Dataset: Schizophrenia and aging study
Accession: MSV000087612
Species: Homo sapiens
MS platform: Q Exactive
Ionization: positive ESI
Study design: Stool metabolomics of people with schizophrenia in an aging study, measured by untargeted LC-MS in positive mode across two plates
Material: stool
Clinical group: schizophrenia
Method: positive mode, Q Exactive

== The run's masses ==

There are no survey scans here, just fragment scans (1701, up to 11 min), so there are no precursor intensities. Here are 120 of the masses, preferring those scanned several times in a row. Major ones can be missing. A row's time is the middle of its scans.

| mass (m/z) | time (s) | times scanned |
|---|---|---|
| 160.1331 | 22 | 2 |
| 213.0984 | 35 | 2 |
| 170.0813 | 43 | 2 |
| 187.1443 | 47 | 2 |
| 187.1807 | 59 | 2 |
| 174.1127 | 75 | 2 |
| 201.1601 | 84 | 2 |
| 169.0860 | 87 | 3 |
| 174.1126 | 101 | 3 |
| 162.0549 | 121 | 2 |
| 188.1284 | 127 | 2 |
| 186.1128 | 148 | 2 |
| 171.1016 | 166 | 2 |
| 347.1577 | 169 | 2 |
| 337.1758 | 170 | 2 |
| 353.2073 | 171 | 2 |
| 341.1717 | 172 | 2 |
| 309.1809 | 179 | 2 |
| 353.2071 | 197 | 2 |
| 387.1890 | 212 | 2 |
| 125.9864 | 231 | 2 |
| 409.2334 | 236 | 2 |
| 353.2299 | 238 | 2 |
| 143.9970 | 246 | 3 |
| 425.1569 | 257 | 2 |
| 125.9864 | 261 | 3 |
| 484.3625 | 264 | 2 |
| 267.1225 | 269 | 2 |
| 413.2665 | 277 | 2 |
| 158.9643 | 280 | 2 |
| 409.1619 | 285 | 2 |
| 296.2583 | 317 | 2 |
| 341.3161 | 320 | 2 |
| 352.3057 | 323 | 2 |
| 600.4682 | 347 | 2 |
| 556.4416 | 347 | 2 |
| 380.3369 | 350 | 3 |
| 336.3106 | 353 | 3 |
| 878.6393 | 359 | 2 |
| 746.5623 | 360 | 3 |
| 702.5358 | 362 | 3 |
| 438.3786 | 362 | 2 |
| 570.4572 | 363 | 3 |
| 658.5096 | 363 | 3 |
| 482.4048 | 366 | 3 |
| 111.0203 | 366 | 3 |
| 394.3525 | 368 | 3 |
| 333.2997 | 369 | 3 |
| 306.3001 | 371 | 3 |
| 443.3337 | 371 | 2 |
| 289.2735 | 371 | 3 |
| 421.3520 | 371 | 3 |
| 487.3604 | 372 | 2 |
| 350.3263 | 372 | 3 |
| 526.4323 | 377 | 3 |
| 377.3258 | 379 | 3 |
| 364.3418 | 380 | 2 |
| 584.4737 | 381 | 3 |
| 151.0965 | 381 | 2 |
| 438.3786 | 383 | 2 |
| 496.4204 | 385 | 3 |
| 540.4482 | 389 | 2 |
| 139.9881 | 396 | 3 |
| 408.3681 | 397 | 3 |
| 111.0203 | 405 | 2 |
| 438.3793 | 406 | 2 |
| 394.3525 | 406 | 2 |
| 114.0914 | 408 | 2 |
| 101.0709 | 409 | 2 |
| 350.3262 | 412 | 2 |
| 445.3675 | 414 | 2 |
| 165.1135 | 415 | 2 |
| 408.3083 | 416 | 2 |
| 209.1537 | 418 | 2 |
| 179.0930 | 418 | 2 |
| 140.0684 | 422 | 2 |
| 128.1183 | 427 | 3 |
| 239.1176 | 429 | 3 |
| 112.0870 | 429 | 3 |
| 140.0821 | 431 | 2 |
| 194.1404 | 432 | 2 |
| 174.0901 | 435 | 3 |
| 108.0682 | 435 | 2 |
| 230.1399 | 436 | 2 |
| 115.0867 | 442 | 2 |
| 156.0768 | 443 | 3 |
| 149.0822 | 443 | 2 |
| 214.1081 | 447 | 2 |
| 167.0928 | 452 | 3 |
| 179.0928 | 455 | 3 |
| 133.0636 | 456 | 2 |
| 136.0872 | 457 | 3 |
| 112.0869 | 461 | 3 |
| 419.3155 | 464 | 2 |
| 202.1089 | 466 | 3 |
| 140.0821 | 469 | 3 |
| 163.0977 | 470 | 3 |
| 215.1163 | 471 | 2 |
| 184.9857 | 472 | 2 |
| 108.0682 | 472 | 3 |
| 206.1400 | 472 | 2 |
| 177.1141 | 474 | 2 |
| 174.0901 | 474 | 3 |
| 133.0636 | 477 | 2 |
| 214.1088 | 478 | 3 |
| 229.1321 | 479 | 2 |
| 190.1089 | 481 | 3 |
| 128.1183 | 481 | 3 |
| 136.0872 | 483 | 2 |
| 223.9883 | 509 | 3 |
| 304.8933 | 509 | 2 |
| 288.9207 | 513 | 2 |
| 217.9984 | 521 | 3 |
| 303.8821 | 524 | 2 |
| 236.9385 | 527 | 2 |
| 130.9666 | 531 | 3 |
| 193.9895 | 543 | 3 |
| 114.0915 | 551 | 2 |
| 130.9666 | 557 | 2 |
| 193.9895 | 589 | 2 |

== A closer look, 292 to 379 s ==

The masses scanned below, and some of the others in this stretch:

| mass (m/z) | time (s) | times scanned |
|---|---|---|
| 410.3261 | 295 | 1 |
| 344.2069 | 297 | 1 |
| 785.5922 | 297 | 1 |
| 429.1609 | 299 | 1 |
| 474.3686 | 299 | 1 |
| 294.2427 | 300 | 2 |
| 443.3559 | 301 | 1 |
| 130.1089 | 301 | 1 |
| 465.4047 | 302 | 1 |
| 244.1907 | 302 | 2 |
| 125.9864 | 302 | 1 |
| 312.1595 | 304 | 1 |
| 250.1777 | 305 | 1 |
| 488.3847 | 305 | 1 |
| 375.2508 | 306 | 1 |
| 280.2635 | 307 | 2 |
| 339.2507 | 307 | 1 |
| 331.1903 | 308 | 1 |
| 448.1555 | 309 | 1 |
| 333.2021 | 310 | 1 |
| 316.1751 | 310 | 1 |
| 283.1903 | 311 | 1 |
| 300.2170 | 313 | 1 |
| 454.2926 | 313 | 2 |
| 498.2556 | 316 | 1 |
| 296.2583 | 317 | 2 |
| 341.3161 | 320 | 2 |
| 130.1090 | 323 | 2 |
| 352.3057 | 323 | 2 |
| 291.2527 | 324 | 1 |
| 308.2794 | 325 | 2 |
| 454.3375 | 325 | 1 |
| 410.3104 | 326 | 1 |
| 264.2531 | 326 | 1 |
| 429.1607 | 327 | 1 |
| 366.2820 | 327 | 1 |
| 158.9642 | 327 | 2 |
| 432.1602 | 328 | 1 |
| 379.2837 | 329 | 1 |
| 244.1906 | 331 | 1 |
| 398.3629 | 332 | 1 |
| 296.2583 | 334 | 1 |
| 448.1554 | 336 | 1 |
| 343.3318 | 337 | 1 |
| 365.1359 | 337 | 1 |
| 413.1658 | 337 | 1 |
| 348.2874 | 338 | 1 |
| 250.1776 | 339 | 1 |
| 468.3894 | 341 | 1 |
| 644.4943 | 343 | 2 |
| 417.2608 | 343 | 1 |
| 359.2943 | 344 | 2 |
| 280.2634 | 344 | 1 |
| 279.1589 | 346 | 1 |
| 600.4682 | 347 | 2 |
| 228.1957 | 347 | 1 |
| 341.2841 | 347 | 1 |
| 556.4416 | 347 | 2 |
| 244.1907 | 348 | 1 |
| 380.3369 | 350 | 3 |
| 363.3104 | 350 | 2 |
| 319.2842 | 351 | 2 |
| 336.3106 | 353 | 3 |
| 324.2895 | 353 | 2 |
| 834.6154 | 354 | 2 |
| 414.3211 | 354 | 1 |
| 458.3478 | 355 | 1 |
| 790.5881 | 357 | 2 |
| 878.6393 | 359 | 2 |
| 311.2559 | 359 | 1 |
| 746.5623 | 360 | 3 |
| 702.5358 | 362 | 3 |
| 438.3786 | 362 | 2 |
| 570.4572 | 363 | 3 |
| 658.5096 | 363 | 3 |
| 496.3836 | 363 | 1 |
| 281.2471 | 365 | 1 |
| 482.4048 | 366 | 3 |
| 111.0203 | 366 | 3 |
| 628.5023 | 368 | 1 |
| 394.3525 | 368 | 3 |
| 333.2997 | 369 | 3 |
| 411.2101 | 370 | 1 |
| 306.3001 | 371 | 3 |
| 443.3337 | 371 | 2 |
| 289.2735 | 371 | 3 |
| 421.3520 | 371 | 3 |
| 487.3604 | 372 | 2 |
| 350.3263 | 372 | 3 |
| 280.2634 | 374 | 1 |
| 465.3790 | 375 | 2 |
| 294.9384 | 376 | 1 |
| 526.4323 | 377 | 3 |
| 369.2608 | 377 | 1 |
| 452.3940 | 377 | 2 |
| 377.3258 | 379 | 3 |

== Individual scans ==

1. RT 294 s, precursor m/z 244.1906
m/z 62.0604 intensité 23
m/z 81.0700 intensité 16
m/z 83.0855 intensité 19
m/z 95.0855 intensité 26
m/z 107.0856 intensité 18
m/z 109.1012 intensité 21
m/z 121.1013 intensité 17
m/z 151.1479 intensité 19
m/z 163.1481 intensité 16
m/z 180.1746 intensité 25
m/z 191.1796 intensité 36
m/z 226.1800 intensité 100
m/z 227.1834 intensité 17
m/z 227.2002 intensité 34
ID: Composition C13H26NO3+; not identified further.
Peak assignments:
- 226.1800 C13H24NO2+
- 180.1746 C12H22N+
- 163.1481 C12H19+
- 151.1479 C11H19+
- 121.1013 C9H13+
- 109.1012 C8H13+
- 107.0856 C8H11+
- 95.0855 C7H11+
- 83.0855 C6H11+
- 81.0700 C6H9+
- 62.0604 C2H8NO+

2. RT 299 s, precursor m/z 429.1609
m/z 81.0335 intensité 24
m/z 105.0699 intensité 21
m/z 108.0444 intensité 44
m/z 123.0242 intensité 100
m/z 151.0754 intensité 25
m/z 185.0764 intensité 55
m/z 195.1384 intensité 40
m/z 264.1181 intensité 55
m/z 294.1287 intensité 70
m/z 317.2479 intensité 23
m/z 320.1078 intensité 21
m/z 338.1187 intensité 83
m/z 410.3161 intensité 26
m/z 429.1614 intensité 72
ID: By mass alone: 151.0754 C9H11O2+, 108.0444 C6H6NO+, 105.0699 C8H9+, 81.0335 C5H5O+. No confident formula. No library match.

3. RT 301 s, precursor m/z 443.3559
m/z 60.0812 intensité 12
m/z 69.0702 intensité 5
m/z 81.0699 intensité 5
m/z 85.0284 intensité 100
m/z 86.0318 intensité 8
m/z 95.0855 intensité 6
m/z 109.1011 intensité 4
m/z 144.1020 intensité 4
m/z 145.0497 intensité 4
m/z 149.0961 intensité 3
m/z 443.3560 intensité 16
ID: A weak lead: CAR 18:1;O, C25H47NO5, [M+H]+. What was isolated is the M+1 isotope of that ion.

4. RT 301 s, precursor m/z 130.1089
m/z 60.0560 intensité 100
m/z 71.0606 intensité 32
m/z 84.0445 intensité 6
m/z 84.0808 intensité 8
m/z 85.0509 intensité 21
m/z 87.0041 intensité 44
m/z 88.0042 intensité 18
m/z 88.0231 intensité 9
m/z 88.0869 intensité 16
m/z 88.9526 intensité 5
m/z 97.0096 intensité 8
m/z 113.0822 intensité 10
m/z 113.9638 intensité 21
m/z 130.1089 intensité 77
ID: Ion C4H12N5+, likely [M+H]+ of C4H11N5; structure open.
Peak assignments:
- 130.1089 C4H12N5+ precursor
- 113.0822 C4H9N4+
- 88.0869 C3H10N3+
- 71.0606 C3H7N2+

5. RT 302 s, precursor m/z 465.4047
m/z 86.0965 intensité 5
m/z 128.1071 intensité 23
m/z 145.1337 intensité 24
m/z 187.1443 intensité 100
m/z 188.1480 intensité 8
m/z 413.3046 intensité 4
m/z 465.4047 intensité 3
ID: Ranked ion formulas (unconfirmed): C28H53N2O3+ 0.51. Top candidate: [M+H]+ of C28H52N2O3. Assuming C28H53N2O3+: fragments: 187.1443 C9H19N2O2+, 145.1337 C7H17N2O+, 128.1071 C7H14NO+, 86.0965 C5H12N+. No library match.

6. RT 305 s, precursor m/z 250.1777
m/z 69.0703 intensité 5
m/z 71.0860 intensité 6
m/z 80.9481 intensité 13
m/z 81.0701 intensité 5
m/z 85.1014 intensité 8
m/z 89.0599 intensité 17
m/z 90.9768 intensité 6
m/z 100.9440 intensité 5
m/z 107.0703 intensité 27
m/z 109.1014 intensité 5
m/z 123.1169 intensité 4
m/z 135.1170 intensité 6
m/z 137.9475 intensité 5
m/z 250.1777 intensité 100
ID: Composition C13H25NNaO2+; not identified further. This ion alone may not settle the call.
Peak assignments:
- 250.1777 C13H25NNaO2+ precursor
- 135.1170 C10H15+
- 123.1169 C9H15+
- 109.1014 C8H13+
- 85.1014 C6H13+
- 81.0701 C6H9+
- 71.0860 C5H11+
- 69.0703 C5H9+

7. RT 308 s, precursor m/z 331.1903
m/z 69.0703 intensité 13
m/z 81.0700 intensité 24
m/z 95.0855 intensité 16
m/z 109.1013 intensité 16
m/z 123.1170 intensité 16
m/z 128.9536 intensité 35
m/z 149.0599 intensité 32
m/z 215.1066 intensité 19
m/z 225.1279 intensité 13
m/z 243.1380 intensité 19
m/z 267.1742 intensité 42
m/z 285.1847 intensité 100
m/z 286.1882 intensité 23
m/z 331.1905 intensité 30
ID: [M+H]+ of C20H26O4; best candidate, uncertain: Carnosol, CC(C)c1cc2c(c(O)c1O)C13CCCC(C)(C)C1CC2OC3=O.
Peak assignments:
- 331.1905 C20H27O4+ precursor
- 285.1847 C19H25O2+
- 267.1742 C19H23O+
- 243.1380 C16H19O2+
- 225.1279 C16H17O+
- 215.1066 C14H15O2+
- 149.0599 C9H9O2+
- 123.1170 C9H15+
- 109.1013 C8H13+
- 95.0855 C7H11+
- 81.0700 C6H9+
- 69.0703 C5H9+
Structure candidates for C20H26O4 [M+H]+, most likely first:
- Carnosol, CC(C)c1cc2c(c(O)c1O)C13CCCC(C)(C)C1CC2OC3=O (0.60)
- CC(C)c1cc(O)c2c(c1O)C1CC3C(C)(C)CCCC23C(=O)O1 (0.07)
- CC(C)c1cc2c(c(O)c1O)C1C3CCC(C)(C)C1CC2OC3=O (0.04)
- other (0.29)

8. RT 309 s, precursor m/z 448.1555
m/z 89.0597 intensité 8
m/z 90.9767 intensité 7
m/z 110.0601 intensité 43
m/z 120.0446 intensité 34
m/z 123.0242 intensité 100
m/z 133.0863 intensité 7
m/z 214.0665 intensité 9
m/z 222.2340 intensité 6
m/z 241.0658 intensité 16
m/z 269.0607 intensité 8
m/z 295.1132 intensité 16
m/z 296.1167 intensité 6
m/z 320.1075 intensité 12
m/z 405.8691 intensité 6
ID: Ion formula probably C26H23FNO5+.
Peak assignments:
- 295.1132 C19H16FO2+
- 214.0665 C13H9FNO+
- 123.0242 C7H4FO+
- 110.0601 C6H8NO+

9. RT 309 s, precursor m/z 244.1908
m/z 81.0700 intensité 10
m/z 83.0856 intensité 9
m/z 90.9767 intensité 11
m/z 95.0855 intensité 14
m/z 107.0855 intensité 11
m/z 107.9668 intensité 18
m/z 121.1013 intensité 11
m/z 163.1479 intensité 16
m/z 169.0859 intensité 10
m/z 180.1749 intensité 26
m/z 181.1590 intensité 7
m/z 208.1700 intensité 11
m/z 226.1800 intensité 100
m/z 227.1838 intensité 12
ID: Ion C13H26NO3+, likely [M+H]+ of C13H25NO3; structure open. Class: Fatty Acyls.
Peak assignments:
- 226.1800 C13H24NO2+
- 208.1700 C13H22NO+
- 181.1590 C12H21O+
- 180.1749 C12H22N+
- 163.1479 C12H19+
- 121.1013 C9H13+
- 107.0855 C8H11+
- 95.0855 C7H11+
- 83.0856 C6H11+
- 81.0700 C6H9+
Structure candidates for C13H25NO3 [M+H]+, most likely first:
- 13-amino-13-oxotridecanoic acid, NC(=O)CCCCCCCCCCCC(=O)O (in silico) (0.21)
- other (0.79)

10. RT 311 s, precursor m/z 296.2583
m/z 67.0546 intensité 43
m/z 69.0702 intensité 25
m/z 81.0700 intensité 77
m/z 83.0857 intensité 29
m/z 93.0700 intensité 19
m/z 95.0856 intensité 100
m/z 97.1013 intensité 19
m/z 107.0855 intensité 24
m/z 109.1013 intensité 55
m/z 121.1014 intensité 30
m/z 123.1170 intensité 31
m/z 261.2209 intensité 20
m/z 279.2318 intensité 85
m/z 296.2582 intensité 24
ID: Composition C18H34NO2+; not identified further.
Peak assignments:
- 296.2582 C18H34NO2+ precursor
- 279.2318 C18H31O2+
- 261.2209 C18H29O+
- 123.1170 C9H15+
- 121.1014 C9H13+
- 109.1013 C8H13+
- 107.0855 C8H11+
- 97.1013 C7H13+
- 95.0856 C7H11+
- 93.0700 C7H9+
- 83.0857 C6H11+
- 81.0700 C6H9+
- 69.0702 C5H9+
- 67.0546 C5H7+

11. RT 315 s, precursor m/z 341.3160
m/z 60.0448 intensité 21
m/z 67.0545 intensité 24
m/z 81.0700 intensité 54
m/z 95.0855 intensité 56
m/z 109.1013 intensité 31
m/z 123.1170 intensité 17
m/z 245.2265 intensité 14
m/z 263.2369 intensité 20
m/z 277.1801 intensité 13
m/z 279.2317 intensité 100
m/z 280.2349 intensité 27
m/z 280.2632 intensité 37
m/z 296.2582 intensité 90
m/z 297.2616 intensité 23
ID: Ion formula probably C20H41N2O2+. A better scan would help confirm this.
Peak assignments:
- 296.2582 C18H34NO2+
- 280.2632 C18H34NO+
- 263.2369 C18H31O+
- 245.2265 C18H29+
- 123.1170 C9H15+
- 109.1013 C8H13+
- 95.0855 C7H11+
- 81.0700 C6H9+
- 67.0545 C5H7+
- 60.0448 C2H6NO+

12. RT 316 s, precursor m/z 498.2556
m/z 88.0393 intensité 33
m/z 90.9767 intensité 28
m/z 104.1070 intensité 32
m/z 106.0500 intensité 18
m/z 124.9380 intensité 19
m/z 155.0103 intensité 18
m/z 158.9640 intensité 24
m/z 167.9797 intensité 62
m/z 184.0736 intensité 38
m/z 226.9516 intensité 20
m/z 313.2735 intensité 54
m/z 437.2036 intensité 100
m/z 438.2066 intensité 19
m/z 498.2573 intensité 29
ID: By mass alone: 106.0500 C3H8NO3+, 104.1070 C5H14NO+, 88.0393 C3H6NO2+. No confident formula. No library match.

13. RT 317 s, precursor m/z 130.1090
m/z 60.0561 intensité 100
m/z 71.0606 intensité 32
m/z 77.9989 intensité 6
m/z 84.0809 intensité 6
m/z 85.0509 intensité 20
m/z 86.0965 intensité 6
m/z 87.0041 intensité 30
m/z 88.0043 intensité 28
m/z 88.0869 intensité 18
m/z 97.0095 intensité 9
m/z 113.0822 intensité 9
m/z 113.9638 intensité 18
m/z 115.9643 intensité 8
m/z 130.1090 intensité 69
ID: Ion C4H12N5+, likely [M+H]+ of C4H11N5; structure open.
Peak assignments:
- 130.1090 C4H12N5+ precursor
- 113.0822 C4H9N4+
- 88.0869 C3H10N3+
- 71.0606 C3H7N2+

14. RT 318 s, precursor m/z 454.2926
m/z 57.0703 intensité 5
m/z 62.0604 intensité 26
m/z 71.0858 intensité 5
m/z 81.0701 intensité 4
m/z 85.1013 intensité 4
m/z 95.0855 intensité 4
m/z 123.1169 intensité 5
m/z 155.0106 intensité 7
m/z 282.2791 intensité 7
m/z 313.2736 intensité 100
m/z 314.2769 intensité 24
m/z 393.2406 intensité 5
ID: Level 3: LPE 16:0 | C21H44NO7P | [M+H]+. The spectrum gives chain length, not branching or attachment site.
Peak assignments:
- 393.2406 C19H38O6P+
- 313.2736 C19H37O3+
- 282.2791 C18H36NO+
- 155.0106 C3H8O5P+
- 123.1169 C9H15+
- 71.0858 C5H11+
- 62.0604 C2H8NO+
- 57.0703 C4H9+

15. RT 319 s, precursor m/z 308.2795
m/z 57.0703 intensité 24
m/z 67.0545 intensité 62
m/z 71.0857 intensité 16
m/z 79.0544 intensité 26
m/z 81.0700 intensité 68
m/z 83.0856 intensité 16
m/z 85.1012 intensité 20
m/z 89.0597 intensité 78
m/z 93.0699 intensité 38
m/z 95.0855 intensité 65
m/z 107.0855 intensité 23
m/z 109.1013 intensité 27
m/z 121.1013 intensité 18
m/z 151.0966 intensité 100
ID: Ion C16H38NO4+, likely [M+NH4]+ of C16H34O4; structure open.
Peak assignments:
- 151.0966 C6H15O4+
- 121.1013 C9H13+
- 109.1013 C8H13+
- 107.0855 C8H11+
- 95.0855 C7H11+
- 93.0699 C7H9+
- 85.1012 C6H13+
- 83.0856 C6H11+
- 81.0700 C6H9+
- 79.0544 C6H7+
- 71.0857 C5H11+
- 67.0545 C5H7+
- 57.0703 C4H9+

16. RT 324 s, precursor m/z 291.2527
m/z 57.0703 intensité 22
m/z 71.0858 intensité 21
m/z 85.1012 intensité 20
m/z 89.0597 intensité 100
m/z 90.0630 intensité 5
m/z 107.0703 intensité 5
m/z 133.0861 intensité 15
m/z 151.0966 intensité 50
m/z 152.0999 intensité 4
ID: Appears at about the same time as scan 15, and the two masses fit one molecule, C16H34O4, as [M+NH4]+ there and [M+H]+ here. Tentatively 2-[2-(2-decoxyethoxy)ethoxy]ethanol, CCCCCCCCCCOCCOCCOCCO or a related isomer (C16H34O4, [M+H]+).
Peak assignments:
- 151.0966 C6H15O4+
- 107.0703 C4H11O3+
- 85.1012 C6H13+
- 71.0858 C5H11+
- 57.0703 C4H9+

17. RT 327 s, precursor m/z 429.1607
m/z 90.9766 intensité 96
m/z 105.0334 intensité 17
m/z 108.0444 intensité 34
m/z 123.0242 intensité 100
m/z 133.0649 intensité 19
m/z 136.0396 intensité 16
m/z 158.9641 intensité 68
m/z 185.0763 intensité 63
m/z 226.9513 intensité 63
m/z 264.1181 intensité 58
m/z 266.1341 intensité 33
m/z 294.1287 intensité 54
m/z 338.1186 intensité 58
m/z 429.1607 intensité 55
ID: By mass alone: 108.0444 C6H6NO+. No confident formula. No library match.

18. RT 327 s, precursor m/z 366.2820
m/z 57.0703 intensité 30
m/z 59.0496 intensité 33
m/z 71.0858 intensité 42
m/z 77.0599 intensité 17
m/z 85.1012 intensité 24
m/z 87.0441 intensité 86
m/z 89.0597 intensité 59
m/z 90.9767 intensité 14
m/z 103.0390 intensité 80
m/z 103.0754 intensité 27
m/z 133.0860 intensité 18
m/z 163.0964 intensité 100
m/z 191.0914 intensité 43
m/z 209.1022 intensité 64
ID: By mass alone: 163.0964 C7H15O4+, 133.0860 C6H13O3+, 103.0754 C5H11O2+, 103.0390 C4H7O3+, 89.0597 C4H9O2+, 87.0441 C4H7O2+, 85.1012 C6H13+, 77.0599 C3H9O2+, 71.0858 C5H11+, 59.0496 C3H7O+, 57.0703 C4H9+. No confident formula. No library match.

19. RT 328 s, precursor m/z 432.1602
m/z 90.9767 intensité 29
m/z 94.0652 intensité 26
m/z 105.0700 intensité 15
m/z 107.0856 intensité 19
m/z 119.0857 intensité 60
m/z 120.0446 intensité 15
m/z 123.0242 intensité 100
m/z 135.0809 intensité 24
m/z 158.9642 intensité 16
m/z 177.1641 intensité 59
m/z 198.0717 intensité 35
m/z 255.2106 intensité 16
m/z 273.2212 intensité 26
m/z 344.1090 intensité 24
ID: By mass alone: 135.0809 C9H11O+, 119.0857 C9H11+, 107.0856 C8H11+, 105.0700 C8H9+, 94.0652 C6H8N+. No confident formula. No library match.

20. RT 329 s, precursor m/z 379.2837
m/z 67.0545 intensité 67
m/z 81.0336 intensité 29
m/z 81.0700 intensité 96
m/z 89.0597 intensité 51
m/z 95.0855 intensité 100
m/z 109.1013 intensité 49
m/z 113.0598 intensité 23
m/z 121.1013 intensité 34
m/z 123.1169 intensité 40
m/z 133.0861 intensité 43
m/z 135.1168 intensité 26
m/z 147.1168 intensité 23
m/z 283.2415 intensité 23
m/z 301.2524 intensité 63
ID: Ion C23H39O4+, likely [M+H]+ of C23H38O4; structure open.
Peak assignments:
- 301.2524 C21H33O+
- 283.2415 C21H31+
- 147.1168 C11H15+
- 135.1168 C10H15+
- 123.1169 C9H15+
- 121.1013 C9H13+
- 113.0598 C6H9O2+
- 109.1013 C8H13+
- 95.0855 C7H11+
- 81.0700 C6H9+
- 81.0336 C5H5O+
- 67.0545 C5H7+
Structure candidates for C23H38O4 [M+H]+, most likely first:
- Persenone A, CCCCCC=CCC=CCCCCCC=CC(=O)CC(O)COC(C)=O (0.17)
- other (0.83)

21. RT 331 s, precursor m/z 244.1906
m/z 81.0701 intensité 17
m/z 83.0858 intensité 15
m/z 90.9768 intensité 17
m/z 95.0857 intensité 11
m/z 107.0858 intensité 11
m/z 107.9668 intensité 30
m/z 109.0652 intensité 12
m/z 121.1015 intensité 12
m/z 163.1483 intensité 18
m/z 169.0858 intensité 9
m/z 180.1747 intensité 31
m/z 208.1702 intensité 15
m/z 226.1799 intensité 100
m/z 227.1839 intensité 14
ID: Ion C13H26NO3+, likely [M+H]+ of C13H25NO3; structure open. Class: Fatty Acyls.
Peak assignments:
- 226.1799 C13H24NO2+
- 208.1702 C13H22NO+
- 180.1747 C12H22N+
- 163.1483 C12H19+
- 121.1015 C9H13+
- 109.0652 C7H9O+
- 107.0858 C8H11+
- 95.0857 C7H11+
- 83.0858 C6H11+
- 81.0701 C6H9+
Structure candidates for C13H25NO3 [M+H]+, most likely first:
- 13-amino-13-oxotridecanoic acid, NC(=O)CCCCCCCCCCCC(=O)O (in silico) (0.13)
- N-Undecanoylglycine, CCCCCCCCCCC(=O)NCC(=O)O (0.05)
- other (0.82)

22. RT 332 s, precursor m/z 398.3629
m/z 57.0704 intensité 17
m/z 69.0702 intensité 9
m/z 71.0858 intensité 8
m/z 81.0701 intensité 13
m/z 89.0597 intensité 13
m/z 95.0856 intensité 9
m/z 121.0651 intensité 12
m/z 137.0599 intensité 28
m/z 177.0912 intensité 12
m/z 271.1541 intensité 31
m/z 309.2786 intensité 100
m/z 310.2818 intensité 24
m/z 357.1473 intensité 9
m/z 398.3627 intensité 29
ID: Ion formula probably C24H48NO3+.
Peak assignments:
- 398.3627 C24H48NO3+ precursor
- 309.2786 C20H37O2+
- 137.0599 C8H9O2+
- 121.0651 C8H9O+
- 95.0856 C7H11+
- 81.0701 C6H9+
- 71.0858 C5H11+
- 69.0702 C5H9+
- 57.0704 C4H9+

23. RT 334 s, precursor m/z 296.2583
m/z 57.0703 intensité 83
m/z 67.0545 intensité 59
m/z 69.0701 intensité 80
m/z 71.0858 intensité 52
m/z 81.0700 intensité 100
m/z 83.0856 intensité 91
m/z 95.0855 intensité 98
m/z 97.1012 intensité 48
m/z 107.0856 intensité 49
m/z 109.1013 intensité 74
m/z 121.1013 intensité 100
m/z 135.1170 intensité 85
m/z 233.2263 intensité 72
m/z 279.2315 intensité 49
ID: Composition C18H34NO2+; not identified further.
Peak assignments:
- 279.2315 C18H31O2+
- 233.2263 C17H29+
- 135.1170 C10H15+
- 121.1013 C9H13+
- 109.1013 C8H13+
- 107.0856 C8H11+
- 97.1012 C7H13+
- 95.0855 C7H11+
- 83.0856 C6H11+
- 81.0700 C6H9+
- 71.0858 C5H11+
- 69.0701 C5H9+
- 67.0545 C5H7+
- 57.0703 C4H9+

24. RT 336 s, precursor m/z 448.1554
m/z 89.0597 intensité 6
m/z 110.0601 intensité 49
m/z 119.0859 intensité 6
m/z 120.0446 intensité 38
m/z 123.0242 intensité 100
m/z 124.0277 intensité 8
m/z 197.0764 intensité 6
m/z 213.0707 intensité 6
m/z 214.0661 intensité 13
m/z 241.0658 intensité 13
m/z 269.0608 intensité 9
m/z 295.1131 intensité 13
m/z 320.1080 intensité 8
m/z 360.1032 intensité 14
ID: Ion formula probably C26H23FNO5+.
Peak assignments:
- 295.1131 C19H16FO2+
- 197.0764 C14H10F+
- 123.0242 C7H4FO+
- 110.0601 C6H8NO+

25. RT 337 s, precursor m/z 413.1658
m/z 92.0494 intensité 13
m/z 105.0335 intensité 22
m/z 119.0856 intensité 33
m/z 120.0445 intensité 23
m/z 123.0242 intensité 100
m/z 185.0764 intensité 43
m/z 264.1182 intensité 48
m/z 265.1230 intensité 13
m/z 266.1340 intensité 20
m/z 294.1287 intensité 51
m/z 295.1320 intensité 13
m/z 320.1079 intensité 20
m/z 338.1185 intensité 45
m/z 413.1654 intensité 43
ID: By mass alone: 119.0856 C9H11+, 92.0494 C6H6N+. Ranked ion formulas (unconfirmed): C26H22FN2O2+ 0.09. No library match.

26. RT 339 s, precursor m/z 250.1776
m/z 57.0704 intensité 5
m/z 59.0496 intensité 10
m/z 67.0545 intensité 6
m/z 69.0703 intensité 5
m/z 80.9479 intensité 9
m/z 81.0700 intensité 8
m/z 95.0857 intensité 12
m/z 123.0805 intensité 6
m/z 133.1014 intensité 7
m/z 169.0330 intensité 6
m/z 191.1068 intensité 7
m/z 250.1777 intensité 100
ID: Composition C13H25NNaO2+; not identified further. This ion alone may not settle the call.
Peak assignments:
- 250.1777 C13H25NNaO2+ precursor
- 133.1014 C10H13+
- 123.0805 C8H11O+
- 95.0857 C7H11+
- 81.0700 C6H9+
- 69.0703 C5H9+
- 67.0545 C5H7+
- 59.0496 C3H7O+
- 57.0704 C4H9+

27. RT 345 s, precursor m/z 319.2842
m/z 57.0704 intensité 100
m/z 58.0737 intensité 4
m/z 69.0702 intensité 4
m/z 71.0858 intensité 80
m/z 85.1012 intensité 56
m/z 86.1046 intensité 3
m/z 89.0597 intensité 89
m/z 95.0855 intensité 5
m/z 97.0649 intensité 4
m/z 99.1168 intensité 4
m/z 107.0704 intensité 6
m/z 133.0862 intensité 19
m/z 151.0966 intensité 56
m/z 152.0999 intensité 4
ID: Putatively Triethylene Glycol Monododecyl Ether (C18H38O4, [M+H]+): C(CO)OCCOCCOCCCCCCCCCCCC Chain isomers are possible.
Peak assignments:
- 151.0966 C6H15O4+
- 107.0704 C4H11O3+
- 99.1168 C7H15+
- 85.1012 C6H13+
- 71.0858 C5H11+
- 57.0704 C4H9+

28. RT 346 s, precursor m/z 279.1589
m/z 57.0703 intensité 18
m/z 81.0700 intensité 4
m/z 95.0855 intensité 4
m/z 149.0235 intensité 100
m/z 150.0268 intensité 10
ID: Tentatively Dibutyl phthalate, CCCCOC(=O)c1ccccc1C(=O)OCCCC or a related isomer (C16H22O4, [M+H]+).
Peak assignments:
- 149.0235 C8H5O3+
- 95.0855 C7H11+
- 81.0700 C6H9+
- 57.0703 C4H9+

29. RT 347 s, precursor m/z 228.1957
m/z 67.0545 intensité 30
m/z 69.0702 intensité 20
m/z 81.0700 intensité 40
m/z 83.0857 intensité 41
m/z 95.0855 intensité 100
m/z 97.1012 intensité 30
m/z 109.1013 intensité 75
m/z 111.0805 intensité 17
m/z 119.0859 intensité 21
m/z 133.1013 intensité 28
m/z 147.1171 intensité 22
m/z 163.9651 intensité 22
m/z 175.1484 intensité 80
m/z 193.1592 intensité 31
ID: Composition C13H26NO2+; not identified further.
Peak assignments:
- 193.1592 C13H21O+
- 175.1484 C13H19+
- 147.1171 C11H15+
- 133.1013 C10H13+
- 119.0859 C9H11+
- 111.0805 C7H11O+
- 109.1013 C8H13+
- 97.1012 C7H13+
- 95.0855 C7H11+
- 83.0857 C6H11+
- 81.0700 C6H9+
- 69.0702 C5H9+
- 67.0545 C5H7+

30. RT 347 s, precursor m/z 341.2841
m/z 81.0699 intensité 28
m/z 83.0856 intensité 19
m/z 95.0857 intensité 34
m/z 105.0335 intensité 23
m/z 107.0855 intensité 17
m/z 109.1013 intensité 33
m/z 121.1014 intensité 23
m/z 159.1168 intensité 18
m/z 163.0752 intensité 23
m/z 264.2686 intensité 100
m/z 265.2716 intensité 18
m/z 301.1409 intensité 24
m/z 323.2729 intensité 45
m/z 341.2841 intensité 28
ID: Composition C24H37O+; not identified further. A better scan would help confirm this.
Peak assignments:
- 341.2841 C24H37O+ precursor
- 323.2729 C24H35+
- 159.1168 C12H15+
- 121.1014 C9H13+
- 109.1013 C8H13+
- 107.0855 C8H11+
- 105.0335 C7H5O+
- 95.0857 C7H11+
- 83.0856 C6H11+
- 81.0699 C6H9+

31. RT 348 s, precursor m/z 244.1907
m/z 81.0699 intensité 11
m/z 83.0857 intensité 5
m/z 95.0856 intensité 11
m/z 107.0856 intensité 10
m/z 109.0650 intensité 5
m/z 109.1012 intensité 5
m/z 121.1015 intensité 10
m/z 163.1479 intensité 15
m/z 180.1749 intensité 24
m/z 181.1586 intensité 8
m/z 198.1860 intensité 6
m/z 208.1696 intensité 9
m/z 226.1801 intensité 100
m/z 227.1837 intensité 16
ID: Ion C13H26NO3+, likely [M+H]+ of C13H25NO3; structure open. Class: Fatty Acyls.
Peak assignments:
- 226.1801 C13H24NO2+
- 208.1696 C13H22NO+
- 198.1860 C12H24NO+
- 181.1586 C12H21O+
- 180.1749 C12H22N+
- 163.1479 C12H19+
- 121.1015 C9H13+
- 109.1012 C8H13+
- 109.0650 C7H9O+
- 107.0856 C8H11+
- 95.0856 C7H11+
- 83.0857 C6H11+
- 81.0699 C6H9+
Structure candidates for C13H25NO3 [M+H]+, most likely first:
- 13-amino-13-oxotridecanoic acid, NC(=O)CCCCCCCCCCCC(=O)O (in silico) (0.21)
- other (0.79)

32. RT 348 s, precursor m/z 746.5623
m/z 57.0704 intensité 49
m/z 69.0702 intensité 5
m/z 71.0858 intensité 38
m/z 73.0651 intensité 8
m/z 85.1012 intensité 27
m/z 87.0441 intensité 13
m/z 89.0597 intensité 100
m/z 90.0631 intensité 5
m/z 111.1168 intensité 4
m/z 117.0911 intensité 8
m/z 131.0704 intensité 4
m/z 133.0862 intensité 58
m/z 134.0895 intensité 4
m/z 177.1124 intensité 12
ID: Ion C37H80NO13+, likely [M+NH4]+ of C37H76O13; structure open.
Peak assignments:
- 177.1124 C8H17O4+
- 133.0862 C6H13O3+
- 117.0911 C6H13O2+
- 89.0597 C4H9O2+
- 87.0441 C4H7O2+
- 85.1012 C6H13+
- 73.0651 C4H9O+
- 71.0858 C5H11+
- 69.0702 C5H9+
- 57.0704 C4H9+

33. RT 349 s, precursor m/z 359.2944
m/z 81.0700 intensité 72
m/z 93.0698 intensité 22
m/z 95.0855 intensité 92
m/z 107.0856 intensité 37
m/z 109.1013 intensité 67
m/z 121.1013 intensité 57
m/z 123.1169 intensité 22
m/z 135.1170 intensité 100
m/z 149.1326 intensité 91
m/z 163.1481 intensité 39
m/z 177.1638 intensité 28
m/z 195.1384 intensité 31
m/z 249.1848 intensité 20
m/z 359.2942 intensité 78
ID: Putatively Lithocholic acid (C24H40O3, [M+H-H2O]+): CC(CCC(=O)O)C1CCC2C3CCC4CC(O)CCC4(C)C3CCC12C Regioisomers cannot be ruled out by MS2.
Peak assignments:
- 359.2942 C24H39O2+ precursor
- 249.1848 C16H25O2+
- 195.1384 C12H19O2+
- 177.1638 C13H21+
- 163.1481 C12H19+
- 149.1326 C11H17+
- 135.1170 C10H15+
- 123.1169 C9H15+
- 121.1013 C9H13+
- 109.1013 C8H13+
- 107.0856 C8H11+
- 95.0855 C7H11+
- 93.0698 C7H9+
- 81.0700 C6H9+

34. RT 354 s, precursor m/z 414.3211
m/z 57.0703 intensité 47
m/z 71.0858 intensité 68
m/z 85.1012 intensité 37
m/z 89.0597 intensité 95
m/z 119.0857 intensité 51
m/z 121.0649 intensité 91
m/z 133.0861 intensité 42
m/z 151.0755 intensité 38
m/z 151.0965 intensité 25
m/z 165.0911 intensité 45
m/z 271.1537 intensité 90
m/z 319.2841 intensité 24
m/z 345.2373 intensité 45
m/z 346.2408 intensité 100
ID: Ion C23H44NO5+, likely [M+NH4]+ of C23H40O5; structure open.
Peak assignments:
- 319.2841 C18H39O4+
- 271.1537 C14H23O5+
- 165.0911 C10H13O2+
- 151.0965 C6H15O4+
- 151.0755 C9H11O2+
- 121.0649 C8H9O+
- 119.0857 C9H11+
- 85.1012 C6H13+
- 71.0858 C5H11+
- 57.0703 C4H9+
Structure candidates for C23H40O5 [M+NH4]+, most likely first:
- nonoxynol 4, CCCCCCCCCc1ccc(OCCOCCOCCOCCO)cc1 (0.06)
- CCCCCCC(C)(C)c1ccc(OCCOCCOCCOCCO)cc1 (0.04)
- other (0.90)

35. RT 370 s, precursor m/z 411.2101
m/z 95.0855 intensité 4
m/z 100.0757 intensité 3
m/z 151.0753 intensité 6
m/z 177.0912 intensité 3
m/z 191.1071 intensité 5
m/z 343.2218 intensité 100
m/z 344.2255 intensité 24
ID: Ranked ion formulas (unconfirmed): C18H32N2NaO7+ 0.11. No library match.

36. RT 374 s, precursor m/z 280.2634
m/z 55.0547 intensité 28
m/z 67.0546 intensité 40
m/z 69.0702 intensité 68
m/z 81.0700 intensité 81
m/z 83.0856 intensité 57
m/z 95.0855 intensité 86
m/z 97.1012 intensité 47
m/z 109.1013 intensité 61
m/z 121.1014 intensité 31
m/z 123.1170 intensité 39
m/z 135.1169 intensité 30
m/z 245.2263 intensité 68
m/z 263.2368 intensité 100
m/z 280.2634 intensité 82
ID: Composition C18H34NO+; not identified further.
Peak assignments:
- 280.2634 C18H34NO+ precursor
- 263.2368 C18H31O+
- 245.2263 C18H29+
- 135.1169 C10H15+
- 123.1170 C9H15+
- 121.1014 C9H13+
- 109.1013 C8H13+
- 97.1012 C7H13+
- 95.0855 C7H11+
- 83.0856 C6H11+
- 81.0700 C6H9+
- 69.0702 C5H9+
- 67.0546 C5H7+
- 55.0547 C4H7+

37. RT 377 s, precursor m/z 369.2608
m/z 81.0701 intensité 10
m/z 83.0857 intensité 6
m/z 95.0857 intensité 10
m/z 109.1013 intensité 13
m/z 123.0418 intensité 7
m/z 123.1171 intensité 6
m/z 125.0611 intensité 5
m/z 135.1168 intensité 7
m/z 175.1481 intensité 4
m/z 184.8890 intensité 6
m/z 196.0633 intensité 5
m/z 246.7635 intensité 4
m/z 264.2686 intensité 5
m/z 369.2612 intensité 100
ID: Ion C19H38NaO5+, likely [M+Na]+ of C19H38O5; structure open. This ion alone may not settle the call.
Peak assignments:
- 369.2612 C19H38NaO5+ precursor
- 175.1481 C13H19+
- 135.1168 C10H15+
- 123.1171 C9H15+
- 123.0418 C5H8NaO2+
- 109.1013 C8H13+
- 95.0857 C7H11+
- 83.0857 C6H11+
- 81.0701 C6H9+

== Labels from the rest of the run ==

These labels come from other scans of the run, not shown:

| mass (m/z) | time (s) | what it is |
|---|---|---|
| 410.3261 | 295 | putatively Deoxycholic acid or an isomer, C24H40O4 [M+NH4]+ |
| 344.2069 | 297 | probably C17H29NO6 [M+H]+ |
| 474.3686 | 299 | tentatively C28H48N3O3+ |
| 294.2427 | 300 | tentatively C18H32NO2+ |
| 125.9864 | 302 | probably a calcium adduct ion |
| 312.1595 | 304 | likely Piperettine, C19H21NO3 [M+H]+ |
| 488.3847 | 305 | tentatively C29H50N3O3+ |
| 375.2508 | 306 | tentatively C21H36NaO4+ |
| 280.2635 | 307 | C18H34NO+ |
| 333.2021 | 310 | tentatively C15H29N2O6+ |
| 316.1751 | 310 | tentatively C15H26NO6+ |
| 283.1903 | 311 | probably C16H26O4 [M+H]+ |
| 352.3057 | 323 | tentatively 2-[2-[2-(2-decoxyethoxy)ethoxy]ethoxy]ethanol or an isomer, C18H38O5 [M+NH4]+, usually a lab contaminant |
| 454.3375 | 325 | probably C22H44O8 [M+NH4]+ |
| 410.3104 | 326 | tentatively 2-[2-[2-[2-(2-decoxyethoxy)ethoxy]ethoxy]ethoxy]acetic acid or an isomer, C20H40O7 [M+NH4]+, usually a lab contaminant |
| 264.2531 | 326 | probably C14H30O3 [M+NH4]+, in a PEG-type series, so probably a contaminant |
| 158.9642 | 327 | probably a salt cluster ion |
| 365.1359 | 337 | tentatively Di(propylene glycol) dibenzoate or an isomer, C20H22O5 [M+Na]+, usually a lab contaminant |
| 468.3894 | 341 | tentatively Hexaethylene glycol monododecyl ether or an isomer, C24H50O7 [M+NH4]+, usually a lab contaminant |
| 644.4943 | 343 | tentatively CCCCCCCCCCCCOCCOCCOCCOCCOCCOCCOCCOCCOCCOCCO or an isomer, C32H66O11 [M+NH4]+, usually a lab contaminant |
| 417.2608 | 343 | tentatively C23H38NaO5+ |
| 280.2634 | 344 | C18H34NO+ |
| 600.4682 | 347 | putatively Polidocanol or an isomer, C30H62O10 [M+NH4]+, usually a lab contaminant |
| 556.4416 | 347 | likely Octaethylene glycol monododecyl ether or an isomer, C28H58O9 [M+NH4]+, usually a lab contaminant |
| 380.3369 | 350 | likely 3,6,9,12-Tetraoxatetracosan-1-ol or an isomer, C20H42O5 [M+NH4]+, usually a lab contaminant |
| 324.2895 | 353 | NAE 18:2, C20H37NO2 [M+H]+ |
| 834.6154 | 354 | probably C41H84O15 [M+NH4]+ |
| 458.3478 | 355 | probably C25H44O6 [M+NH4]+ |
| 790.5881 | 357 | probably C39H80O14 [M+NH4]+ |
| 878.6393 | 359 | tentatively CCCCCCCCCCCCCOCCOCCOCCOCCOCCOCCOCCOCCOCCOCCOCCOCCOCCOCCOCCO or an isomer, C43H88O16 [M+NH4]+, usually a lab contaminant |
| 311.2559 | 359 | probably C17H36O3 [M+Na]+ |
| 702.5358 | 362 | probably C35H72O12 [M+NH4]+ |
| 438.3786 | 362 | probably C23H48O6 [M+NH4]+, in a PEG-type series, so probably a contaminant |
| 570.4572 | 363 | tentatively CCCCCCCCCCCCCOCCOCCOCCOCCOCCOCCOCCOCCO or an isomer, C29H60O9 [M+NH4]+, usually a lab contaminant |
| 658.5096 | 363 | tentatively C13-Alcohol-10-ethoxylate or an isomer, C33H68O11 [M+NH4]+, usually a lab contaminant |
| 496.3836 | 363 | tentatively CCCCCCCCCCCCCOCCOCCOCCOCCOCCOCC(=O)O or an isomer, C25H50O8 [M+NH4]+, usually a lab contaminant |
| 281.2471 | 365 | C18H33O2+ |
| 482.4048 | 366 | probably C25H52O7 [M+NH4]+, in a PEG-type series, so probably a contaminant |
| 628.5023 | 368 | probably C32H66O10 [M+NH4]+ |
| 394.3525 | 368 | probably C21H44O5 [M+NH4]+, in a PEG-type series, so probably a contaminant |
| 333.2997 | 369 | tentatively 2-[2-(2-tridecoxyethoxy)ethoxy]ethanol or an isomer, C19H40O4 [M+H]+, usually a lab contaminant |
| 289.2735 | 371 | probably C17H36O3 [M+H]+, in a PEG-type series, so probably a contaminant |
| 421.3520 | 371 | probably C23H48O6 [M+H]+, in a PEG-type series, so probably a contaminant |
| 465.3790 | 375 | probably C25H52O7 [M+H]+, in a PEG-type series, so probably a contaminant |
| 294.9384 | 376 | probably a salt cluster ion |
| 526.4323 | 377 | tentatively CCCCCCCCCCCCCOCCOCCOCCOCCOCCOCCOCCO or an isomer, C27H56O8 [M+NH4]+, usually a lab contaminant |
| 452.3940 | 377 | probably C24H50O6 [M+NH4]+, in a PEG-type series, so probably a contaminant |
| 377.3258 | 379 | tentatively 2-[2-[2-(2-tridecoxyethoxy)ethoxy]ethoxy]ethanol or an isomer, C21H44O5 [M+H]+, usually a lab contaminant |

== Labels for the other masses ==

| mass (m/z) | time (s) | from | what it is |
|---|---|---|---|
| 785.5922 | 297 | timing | probably [2M+H]+ of the molecule that gives 410.3261 (putatively Deoxycholic acid or an isomer) |
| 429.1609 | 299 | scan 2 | not assigned |
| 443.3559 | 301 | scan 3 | perhaps an isotope peak of C25H48NO5+ |
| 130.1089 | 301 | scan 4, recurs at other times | probably C4H11N5 [M+H]+ (perhaps background, or a peak's tail) |
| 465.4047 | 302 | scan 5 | not assigned |
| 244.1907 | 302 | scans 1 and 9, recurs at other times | probably C13H25NO3 [M+H]+ (perhaps background, or a peak's tail) |
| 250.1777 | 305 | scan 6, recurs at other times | probably C13H25NNaO2+ (perhaps background, or a peak's tail) |
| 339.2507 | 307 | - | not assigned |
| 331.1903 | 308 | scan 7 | tentatively Carnosol, C20H26O4 [M+H]+ |
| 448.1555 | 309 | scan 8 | tentatively C26H23FNO5+ |
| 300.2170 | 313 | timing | probably [M+NH4]+ of the molecule that gives 283.1903 (C16H26O4) |
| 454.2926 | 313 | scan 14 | LPE 16:0, C21H44NO7P [M+H]+ |
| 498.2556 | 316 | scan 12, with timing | probably [M+2Na-H]+ of the molecule that gives 454.2926 (LPE 16:0) |
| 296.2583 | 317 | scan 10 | C18H34NO2+ |
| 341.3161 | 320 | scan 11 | tentatively C20H41N2O2+ |
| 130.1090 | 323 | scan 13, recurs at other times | probably C4H11N5 [M+H]+ (perhaps background, or a peak's tail) |
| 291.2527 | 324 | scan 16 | tentatively 2-[2-(2-decoxyethoxy)ethoxy]ethanol or an isomer, C16H34O4 [M+H]+, usually a lab contaminant |
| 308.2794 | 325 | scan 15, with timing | probably [M+NH4]+ of the molecule that gives 291.2527 (tentatively 2-[2-(2-decoxyethoxy)ethoxy]ethanol or an isomer), usually a lab contaminant |
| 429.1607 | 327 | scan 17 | not assigned |
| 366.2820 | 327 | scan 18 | not assigned |
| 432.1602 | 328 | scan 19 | not assigned |
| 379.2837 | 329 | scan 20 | probably C23H38O4 [M+H]+ |
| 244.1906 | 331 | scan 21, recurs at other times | probably C13H25NO3 [M+H]+ (perhaps background, or a peak's tail) |
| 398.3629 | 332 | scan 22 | tentatively C24H48NO3+ |
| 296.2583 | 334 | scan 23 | C18H34NO2+ |
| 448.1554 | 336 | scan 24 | tentatively C26H23FNO5+ |
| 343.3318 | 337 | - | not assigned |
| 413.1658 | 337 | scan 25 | not assigned |
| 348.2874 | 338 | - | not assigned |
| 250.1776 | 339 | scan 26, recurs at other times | probably C13H25NNaO2+ (perhaps background, or a peak's tail) |
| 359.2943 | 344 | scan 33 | putatively Lithocholic acid, C24H40O3 [M+H-H2O]+ |
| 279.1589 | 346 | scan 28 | tentatively Dibutyl phthalate or an isomer, C16H22O4 [M+H]+, usually a lab contaminant |
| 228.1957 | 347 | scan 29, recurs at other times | C13H26NO2+ (perhaps background, or a peak's tail) |
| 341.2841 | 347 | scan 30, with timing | probably [M+H-2H2O]+ of the molecule that gives 359.2943 (putatively Lithocholic acid) |
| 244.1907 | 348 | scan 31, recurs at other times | probably C13H25NO3 [M+H]+ (perhaps background, or a peak's tail) |
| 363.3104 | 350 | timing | probably [M+H]+ of the molecule that gives 380.3369 (likely 3,6,9,12-Tetraoxatetracosan-1-ol or an isomer), usually a lab contaminant |
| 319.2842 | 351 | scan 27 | putatively Triethylene Glycol Monododecyl Ether or an isomer, C18H38O4 [M+H]+, usually a lab contaminant |
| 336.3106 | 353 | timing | probably [M+NH4]+ of the molecule that gives 319.2842 (putatively Triethylene Glycol Monododecyl Ether or an isomer), usually a lab contaminant |
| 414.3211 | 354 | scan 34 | probably C23H40O5 [M+NH4]+ |
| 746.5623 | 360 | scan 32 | probably C37H76O13 [M+NH4]+ |
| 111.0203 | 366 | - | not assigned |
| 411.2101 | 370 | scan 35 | not assigned |
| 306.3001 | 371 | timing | probably [M+NH4]+ of the molecule that gives 289.2735 (C17H36O3), in a PEG-type series, so probably a contaminant |
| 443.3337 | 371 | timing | probably [M+Na]+ of the molecule that gives 421.3520 (C23H48O6), in a PEG-type series, so probably a contaminant |
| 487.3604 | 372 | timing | probably [M+Na]+ of the molecule that gives 465.3790 (C25H52O7), in a PEG-type series, so probably a contaminant |
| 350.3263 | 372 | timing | probably [M+NH4]+ of the molecule that gives 333.2997 (tentatively 2-[2-(2-tridecoxyethoxy)ethoxy]ethanol or an isomer), usually a lab contaminant |
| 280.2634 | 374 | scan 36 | C18H34NO+ |
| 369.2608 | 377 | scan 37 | probably C19H38O5 [M+Na]+ |

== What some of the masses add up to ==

- At 295 s, 2 masses probably come from one molecule, putatively Deoxycholic acid or an isomer (C24H40O4): 410.3261 [M+NH4]+ and 785.5922 [2M+H]+.
- At 311 s, 2 masses probably come from one molecule, C16H26O4: 283.1903 [M+H]+ and 300.2170 [M+NH4]+.
- At 313 s, 2 masses probably come from one molecule, LPE 16:0 (C21H44NO7P): 454.2926 [M+H]+ and 498.2556 [M+2Na-H]+.
- At 324 s, 2 masses probably come from one molecule, tentatively 2-[2-(2-decoxyethoxy)ethoxy]ethanol or an isomer (C16H34O4), usually a lab contaminant: 291.2527 [M+H]+ and 308.2794 [M+NH4]+.
- At 344 s, 2 masses probably come from one molecule, putatively Lithocholic acid (C24H40O3): 359.2943 [M+H-H2O]+ and 341.2841 [M+H-2H2O]+.
- At 350 s, 2 masses probably come from one molecule, likely 3,6,9,12-Tetraoxatetracosan-1-ol or an isomer (C20H42O5), usually a lab contaminant: 380.3369 [M+NH4]+ and 363.3104 [M+H]+.
- At 351 s, 2 masses probably come from one molecule, putatively Triethylene Glycol Monododecyl Ether or an isomer (C18H38O4), usually a lab contaminant: 319.2842 [M+H]+ and 336.3106 [M+NH4]+.
- At 369 s, 2 masses probably come from one molecule, tentatively 2-[2-(2-tridecoxyethoxy)ethoxy]ethanol or an isomer (C19H40O4), usually a lab contaminant: 333.2997 [M+H]+ and 350.3263 [M+NH4]+.
- At 371 s, 2 masses probably come from one molecule, C17H36O3, in a PEG-type series, so probably a contaminant: 289.2735 [M+H]+ and 306.3001 [M+NH4]+.
- At 371 s, 2 masses probably come from one molecule, C23H48O6, in a PEG-type series, so probably a contaminant: 421.3520 [M+H]+ and 443.3337 [M+Na]+.
- At 375 s, 2 masses probably come from one molecule, C25H52O7, in a PEG-type series, so probably a contaminant: 465.3790 [M+H]+ and 487.3604 [M+Na]+.